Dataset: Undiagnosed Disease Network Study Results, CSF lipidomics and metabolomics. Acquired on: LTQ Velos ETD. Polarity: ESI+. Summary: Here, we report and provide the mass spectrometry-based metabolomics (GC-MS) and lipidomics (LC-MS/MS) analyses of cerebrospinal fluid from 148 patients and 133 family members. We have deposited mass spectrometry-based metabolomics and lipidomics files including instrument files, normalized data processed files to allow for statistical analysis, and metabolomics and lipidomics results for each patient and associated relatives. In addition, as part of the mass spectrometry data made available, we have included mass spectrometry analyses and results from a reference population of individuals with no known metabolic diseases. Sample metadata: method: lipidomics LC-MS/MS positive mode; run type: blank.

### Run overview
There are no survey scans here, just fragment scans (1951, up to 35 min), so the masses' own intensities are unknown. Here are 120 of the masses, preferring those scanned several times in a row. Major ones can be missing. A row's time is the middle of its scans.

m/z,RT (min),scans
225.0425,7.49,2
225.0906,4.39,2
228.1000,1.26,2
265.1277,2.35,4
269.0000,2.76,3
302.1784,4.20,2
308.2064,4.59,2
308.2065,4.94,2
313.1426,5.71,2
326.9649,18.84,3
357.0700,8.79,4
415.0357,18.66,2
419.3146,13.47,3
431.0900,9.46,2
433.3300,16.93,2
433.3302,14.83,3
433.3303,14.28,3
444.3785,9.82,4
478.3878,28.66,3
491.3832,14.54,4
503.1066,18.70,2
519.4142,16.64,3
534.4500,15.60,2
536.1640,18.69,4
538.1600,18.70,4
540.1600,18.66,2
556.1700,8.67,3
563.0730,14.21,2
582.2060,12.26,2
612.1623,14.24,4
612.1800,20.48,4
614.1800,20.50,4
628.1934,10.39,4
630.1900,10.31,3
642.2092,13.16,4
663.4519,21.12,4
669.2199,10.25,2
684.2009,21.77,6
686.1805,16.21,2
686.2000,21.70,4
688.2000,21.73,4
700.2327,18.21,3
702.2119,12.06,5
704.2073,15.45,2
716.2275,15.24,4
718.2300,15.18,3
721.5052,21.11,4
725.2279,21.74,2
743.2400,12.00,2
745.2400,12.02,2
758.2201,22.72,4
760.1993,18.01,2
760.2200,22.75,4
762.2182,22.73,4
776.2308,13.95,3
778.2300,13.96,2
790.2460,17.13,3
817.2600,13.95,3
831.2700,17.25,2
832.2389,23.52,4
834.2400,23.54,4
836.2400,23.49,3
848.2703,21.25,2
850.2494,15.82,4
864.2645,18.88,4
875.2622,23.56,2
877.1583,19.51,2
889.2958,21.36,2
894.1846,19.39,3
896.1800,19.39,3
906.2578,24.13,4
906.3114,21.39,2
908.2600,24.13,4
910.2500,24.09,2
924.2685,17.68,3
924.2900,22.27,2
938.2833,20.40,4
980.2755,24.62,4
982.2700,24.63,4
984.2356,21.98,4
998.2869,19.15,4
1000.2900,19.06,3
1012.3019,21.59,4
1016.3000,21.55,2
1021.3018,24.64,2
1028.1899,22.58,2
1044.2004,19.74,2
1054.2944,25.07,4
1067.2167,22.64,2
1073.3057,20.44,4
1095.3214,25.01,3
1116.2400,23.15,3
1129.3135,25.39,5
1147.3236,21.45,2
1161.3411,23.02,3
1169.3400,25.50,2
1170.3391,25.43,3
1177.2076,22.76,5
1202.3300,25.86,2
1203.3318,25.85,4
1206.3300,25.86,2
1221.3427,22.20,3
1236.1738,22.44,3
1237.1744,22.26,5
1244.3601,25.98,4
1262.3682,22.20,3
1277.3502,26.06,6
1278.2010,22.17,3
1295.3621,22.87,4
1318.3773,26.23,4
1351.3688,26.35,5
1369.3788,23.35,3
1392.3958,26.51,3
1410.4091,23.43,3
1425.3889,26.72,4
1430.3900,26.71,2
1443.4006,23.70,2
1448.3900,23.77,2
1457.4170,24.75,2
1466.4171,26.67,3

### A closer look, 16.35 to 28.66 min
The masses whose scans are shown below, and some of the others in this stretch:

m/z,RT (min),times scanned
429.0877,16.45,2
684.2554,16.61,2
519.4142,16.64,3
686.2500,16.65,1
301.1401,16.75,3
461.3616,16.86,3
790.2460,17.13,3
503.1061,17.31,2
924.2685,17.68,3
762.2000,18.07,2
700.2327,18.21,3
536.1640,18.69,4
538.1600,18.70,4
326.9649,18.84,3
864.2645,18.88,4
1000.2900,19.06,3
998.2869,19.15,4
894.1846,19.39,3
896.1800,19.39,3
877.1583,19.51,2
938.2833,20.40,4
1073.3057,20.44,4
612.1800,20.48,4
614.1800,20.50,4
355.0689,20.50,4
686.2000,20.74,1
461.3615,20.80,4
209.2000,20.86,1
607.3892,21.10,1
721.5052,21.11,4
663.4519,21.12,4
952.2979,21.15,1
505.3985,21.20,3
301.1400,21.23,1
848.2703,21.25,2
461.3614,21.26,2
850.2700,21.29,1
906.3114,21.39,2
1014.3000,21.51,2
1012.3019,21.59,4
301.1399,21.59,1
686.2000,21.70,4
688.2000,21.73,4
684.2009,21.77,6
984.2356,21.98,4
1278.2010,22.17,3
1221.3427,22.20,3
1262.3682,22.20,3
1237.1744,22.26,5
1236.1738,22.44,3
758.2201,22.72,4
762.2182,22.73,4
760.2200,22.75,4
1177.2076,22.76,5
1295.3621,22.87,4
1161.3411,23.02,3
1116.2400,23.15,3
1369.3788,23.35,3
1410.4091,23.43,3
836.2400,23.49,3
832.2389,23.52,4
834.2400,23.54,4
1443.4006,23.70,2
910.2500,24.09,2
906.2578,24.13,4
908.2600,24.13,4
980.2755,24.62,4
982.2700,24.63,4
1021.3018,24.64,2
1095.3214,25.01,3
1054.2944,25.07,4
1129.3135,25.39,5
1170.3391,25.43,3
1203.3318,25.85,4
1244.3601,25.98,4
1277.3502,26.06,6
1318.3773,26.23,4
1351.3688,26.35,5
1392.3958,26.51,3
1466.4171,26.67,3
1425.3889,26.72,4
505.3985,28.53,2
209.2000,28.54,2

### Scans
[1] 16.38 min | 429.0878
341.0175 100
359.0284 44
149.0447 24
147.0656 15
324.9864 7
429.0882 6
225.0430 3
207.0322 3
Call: Likely siloxane background ion.

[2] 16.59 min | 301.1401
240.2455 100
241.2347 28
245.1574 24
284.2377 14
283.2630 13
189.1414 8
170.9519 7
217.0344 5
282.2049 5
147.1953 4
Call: The ion is C16H22NaO4+. This ion alone may not settle the call.

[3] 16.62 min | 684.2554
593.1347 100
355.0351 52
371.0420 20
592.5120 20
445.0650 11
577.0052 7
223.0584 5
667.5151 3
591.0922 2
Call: Likely siloxane background ion. A better scan would help confirm this.

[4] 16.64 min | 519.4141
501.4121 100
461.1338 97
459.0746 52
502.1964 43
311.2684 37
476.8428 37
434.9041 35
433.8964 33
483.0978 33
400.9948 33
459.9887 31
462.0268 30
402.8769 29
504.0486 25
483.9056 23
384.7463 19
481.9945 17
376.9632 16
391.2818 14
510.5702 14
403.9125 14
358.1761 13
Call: Tentative composition C31H55N2O4+. A better scan would help confirm this. Some main peaks are unassigned, so the spectrum may be mixed.

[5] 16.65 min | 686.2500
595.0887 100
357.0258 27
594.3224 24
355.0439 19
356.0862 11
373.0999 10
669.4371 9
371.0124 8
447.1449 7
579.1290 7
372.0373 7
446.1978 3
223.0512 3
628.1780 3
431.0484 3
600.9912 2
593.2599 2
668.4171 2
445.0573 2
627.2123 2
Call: Likely siloxane background ion. A better scan would help confirm this.

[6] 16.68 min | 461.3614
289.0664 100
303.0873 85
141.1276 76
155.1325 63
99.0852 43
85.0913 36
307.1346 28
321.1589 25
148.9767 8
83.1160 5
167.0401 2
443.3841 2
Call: Tentative composition C29H49O4+. A better scan would help confirm this. Some main peaks are unassigned, so the spectrum may be mixed.

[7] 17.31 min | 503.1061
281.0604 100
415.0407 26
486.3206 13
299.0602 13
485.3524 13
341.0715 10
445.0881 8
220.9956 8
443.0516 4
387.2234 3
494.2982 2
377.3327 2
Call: Likely siloxane background ion. A better scan would help confirm this.

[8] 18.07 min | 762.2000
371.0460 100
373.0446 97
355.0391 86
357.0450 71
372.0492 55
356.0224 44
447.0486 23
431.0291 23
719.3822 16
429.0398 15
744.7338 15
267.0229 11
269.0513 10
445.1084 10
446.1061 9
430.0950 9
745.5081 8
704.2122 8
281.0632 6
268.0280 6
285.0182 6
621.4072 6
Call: Likely siloxane background ion. A better scan would help confirm this.

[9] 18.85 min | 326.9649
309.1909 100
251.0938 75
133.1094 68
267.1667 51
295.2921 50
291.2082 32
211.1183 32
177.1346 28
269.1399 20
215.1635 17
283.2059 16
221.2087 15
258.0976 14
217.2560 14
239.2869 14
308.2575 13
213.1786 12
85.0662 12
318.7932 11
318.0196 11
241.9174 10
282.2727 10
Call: Small ions: 85.0662 C5H9O+.

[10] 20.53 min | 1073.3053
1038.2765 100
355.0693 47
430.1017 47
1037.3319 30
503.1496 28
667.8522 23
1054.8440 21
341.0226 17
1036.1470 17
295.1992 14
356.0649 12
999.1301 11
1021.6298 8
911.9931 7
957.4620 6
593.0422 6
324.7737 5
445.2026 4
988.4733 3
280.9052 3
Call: Neutral losses: H2O + NH3 to 1038.2765, HCl to 1037.3319.

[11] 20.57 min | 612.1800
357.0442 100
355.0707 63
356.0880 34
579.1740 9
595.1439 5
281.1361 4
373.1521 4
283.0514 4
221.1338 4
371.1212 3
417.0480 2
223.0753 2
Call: Likely siloxane background ion. A better scan would help confirm this.

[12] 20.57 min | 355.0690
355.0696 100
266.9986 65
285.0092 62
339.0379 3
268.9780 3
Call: Likely siloxane background ion.

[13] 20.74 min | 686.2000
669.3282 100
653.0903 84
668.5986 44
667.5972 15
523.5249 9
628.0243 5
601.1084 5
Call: Likely siloxane background ion. A better scan would help confirm this.

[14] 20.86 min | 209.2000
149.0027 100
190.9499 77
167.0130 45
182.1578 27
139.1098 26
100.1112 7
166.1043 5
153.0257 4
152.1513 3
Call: The ion is C13H25N2+. A better scan would help confirm this. Some main peaks are unassigned, so the spectrum may be mixed.

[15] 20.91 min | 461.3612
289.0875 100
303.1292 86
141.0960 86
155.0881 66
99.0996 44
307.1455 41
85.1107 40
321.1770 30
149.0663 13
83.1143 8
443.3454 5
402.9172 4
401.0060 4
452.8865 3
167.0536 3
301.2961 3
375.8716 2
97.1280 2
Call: The ion is C29H49O4+. A better scan would help confirm this. Some main peaks are unassigned, so the spectrum may be mixed.

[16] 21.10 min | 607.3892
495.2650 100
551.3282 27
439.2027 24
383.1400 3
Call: C38H56O4P+; most likely C38H55O4P as [M+H]+. No structure assigned. Likely class: Organic phosphoric acids and derivatives.
Peak assignments: 439.2027: C26H32O4P+ | 495.2650: C30H40O4P+ | 551.3282: C34H48O4P+ (loss of C4H8)
Ranked candidates for C38H55O4P [M+H]+: CC(C)(C)c1ccc(OP(=O)(Oc2ccc(C(C)(C)C)cc2C(C)(C)C)Oc2ccc(C(C)(C)C)cc2C(C)(C)C)cc1 (in silico): 0.16 | (2-tert-butylphenyl) bis(2,4-ditert-butylphenyl) phosphate, CC(C)(C)c1ccc(OP(=O)(Oc2ccccc2C(C)(C)C)Oc2ccc(C(C)(C)C)cc2C(C)(C)C)c(C(C)(C)C)c1: 0.04 | other: 0.80

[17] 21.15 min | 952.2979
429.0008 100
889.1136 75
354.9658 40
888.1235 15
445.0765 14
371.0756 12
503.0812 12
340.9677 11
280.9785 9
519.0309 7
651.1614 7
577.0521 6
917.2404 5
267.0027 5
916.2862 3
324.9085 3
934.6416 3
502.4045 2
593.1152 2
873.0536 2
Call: Likely siloxane background ion. A better scan would help confirm this.

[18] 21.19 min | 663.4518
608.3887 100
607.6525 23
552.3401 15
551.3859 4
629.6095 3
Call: Tentative composition C42H64O4P+. A better scan would help confirm this. Some main peaks are unassigned, so the spectrum may be mixed.

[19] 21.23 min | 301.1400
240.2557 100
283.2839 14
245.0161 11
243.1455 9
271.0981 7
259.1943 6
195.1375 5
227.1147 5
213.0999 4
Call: The ion is C16H22NaO4+. This ion alone may not settle the call.

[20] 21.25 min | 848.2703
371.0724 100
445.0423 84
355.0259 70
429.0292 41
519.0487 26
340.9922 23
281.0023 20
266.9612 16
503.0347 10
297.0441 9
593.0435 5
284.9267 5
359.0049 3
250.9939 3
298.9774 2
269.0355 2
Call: Likely siloxane background ion. A better scan would help confirm this.

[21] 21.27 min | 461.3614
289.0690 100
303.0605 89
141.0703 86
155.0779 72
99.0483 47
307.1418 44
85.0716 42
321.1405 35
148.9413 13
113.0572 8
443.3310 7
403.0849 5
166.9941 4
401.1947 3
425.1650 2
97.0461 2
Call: The ion is C29H49O4+. A better scan would help confirm this. Some main peaks are unassigned, so the spectrum may be mixed.

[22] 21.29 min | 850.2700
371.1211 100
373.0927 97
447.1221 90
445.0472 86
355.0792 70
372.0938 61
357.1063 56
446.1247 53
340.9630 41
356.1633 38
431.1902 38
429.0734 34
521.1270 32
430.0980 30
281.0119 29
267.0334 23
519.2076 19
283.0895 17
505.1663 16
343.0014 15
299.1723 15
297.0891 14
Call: Likely siloxane background ion. A better scan would help confirm this.

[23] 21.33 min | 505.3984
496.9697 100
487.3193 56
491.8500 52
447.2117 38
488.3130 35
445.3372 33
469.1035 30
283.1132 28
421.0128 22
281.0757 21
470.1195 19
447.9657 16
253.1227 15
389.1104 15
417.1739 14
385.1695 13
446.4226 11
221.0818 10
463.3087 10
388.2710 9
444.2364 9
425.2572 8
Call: Tentative composition C30H53N2O4+. A better scan would help confirm this. Some main peaks are unassigned, so the spectrum may be mixed.

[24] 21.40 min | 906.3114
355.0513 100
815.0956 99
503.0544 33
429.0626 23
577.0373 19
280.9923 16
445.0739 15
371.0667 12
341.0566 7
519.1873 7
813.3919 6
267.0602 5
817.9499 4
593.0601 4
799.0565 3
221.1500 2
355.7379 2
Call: Likely siloxane background ion. A better scan would help confirm this.

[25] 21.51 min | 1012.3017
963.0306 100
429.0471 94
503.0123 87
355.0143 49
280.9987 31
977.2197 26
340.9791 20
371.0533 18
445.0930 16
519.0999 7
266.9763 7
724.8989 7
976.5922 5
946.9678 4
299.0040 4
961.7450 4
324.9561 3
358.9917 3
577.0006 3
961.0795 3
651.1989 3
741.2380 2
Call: Likely siloxane background ion. A better scan would help confirm this.

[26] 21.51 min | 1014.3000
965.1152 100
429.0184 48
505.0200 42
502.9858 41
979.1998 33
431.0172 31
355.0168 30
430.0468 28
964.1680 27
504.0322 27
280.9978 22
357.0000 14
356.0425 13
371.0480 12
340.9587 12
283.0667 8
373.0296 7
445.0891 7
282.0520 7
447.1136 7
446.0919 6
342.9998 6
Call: Likely siloxane background ion. A better scan would help confirm this.

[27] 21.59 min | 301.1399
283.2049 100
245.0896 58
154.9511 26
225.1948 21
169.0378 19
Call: The ion is C16H22NaO4+. This ion alone may not settle the call.

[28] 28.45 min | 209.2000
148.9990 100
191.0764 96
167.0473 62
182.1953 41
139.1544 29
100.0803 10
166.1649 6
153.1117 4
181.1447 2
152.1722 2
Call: The ion is C13H25N2+. A better scan would help confirm this. Some main peaks are unassigned, so the spectrum may be mixed.

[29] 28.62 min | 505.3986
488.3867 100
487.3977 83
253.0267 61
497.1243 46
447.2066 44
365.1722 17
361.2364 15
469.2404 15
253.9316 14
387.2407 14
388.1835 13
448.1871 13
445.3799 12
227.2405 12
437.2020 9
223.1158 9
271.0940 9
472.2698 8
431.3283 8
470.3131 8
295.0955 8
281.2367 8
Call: Tentative composition C30H53N2O4+. A better scan would help confirm this. Some main peaks are unassigned, so the spectrum may be mixed.

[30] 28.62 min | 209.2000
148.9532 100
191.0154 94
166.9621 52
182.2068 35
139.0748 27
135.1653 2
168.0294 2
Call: The ion is C13H25N2+. A better scan would help confirm this. Some main peaks are unassigned, so the spectrum may be mixed.

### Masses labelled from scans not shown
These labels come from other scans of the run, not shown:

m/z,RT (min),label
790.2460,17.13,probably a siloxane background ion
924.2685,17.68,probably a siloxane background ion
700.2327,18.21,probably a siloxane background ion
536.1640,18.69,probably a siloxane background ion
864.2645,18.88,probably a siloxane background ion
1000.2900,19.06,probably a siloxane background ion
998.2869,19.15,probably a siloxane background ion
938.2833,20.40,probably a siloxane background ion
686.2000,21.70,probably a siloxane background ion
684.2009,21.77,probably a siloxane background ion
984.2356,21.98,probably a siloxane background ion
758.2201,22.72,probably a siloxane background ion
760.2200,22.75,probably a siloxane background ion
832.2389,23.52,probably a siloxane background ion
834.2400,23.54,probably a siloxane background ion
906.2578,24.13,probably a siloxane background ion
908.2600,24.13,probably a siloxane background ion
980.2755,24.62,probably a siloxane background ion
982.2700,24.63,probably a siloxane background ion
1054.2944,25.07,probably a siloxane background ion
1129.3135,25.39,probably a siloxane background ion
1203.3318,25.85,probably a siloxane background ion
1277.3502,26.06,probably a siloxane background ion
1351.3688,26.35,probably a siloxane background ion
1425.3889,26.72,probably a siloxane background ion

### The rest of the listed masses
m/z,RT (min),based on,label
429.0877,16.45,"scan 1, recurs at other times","probably a siloxane background ion (perhaps background, or a peak's tail)"
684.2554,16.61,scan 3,probably a siloxane background ion
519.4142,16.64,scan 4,tentatively C31H55N2O4+ (the spectrum may be mixed)
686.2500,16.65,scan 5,probably a siloxane background ion
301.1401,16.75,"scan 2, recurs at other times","probably C16H22NaO4+ (perhaps background, or a peak's tail)"
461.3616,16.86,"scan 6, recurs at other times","tentatively C29H49O4+ (the spectrum may be mixed) (perhaps background, or a peak's tail)"
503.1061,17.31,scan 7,probably a siloxane background ion
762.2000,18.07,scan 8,probably a siloxane background ion
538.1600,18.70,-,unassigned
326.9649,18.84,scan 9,unassigned
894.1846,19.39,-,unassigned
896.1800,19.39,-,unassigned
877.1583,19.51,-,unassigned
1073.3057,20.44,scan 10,unassigned
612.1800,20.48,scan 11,probably a siloxane background ion
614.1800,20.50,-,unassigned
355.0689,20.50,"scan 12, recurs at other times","probably a siloxane background ion (perhaps background, or a peak's tail)"
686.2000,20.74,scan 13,probably a siloxane background ion
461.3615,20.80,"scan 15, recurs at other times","probably C29H49O4+ (the spectrum may be mixed) (perhaps background, or a peak's tail)"
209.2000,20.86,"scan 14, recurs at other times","probably C13H25N2+ (the spectrum may be mixed) (perhaps background, or a peak's tail)"
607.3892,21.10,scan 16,probably C38H55O4P [M+H]+
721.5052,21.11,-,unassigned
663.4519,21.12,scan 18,tentatively C42H64O4P+ (the spectrum may be mixed)
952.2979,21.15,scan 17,probably a siloxane background ion
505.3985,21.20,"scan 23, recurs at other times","tentatively C30H53N2O4+ (the spectrum may be mixed) (perhaps background, or a peak's tail)"
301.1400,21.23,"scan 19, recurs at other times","probably C16H22NaO4+ (perhaps background, or a peak's tail)"
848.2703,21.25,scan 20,probably a siloxane background ion
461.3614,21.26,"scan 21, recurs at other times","probably C29H49O4+ (the spectrum may be mixed) (perhaps background, or a peak's tail)"
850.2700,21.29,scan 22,probably a siloxane background ion
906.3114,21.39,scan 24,probably a siloxane background ion
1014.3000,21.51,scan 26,probably a siloxane background ion
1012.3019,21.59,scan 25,probably a siloxane background ion
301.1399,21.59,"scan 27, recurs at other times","probably C16H22NaO4+ (perhaps background, or a peak's tail)"
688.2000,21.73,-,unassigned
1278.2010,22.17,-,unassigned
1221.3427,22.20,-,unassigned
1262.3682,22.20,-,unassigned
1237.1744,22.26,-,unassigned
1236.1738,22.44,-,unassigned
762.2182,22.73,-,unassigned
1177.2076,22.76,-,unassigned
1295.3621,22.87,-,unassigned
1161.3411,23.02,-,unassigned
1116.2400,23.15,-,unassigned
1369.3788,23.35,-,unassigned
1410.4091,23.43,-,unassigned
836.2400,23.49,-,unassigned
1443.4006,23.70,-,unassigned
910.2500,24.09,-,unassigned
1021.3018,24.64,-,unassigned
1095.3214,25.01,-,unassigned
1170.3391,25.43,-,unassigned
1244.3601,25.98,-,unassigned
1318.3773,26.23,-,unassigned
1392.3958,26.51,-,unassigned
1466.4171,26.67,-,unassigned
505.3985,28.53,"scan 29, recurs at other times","tentatively C30H53N2O4+ (the spectrum may be mixed) (perhaps background, or a peak's tail)"
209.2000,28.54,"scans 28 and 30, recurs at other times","probably C13H25N2+ (the spectrum may be mixed) (perhaps background, or a peak's tail)"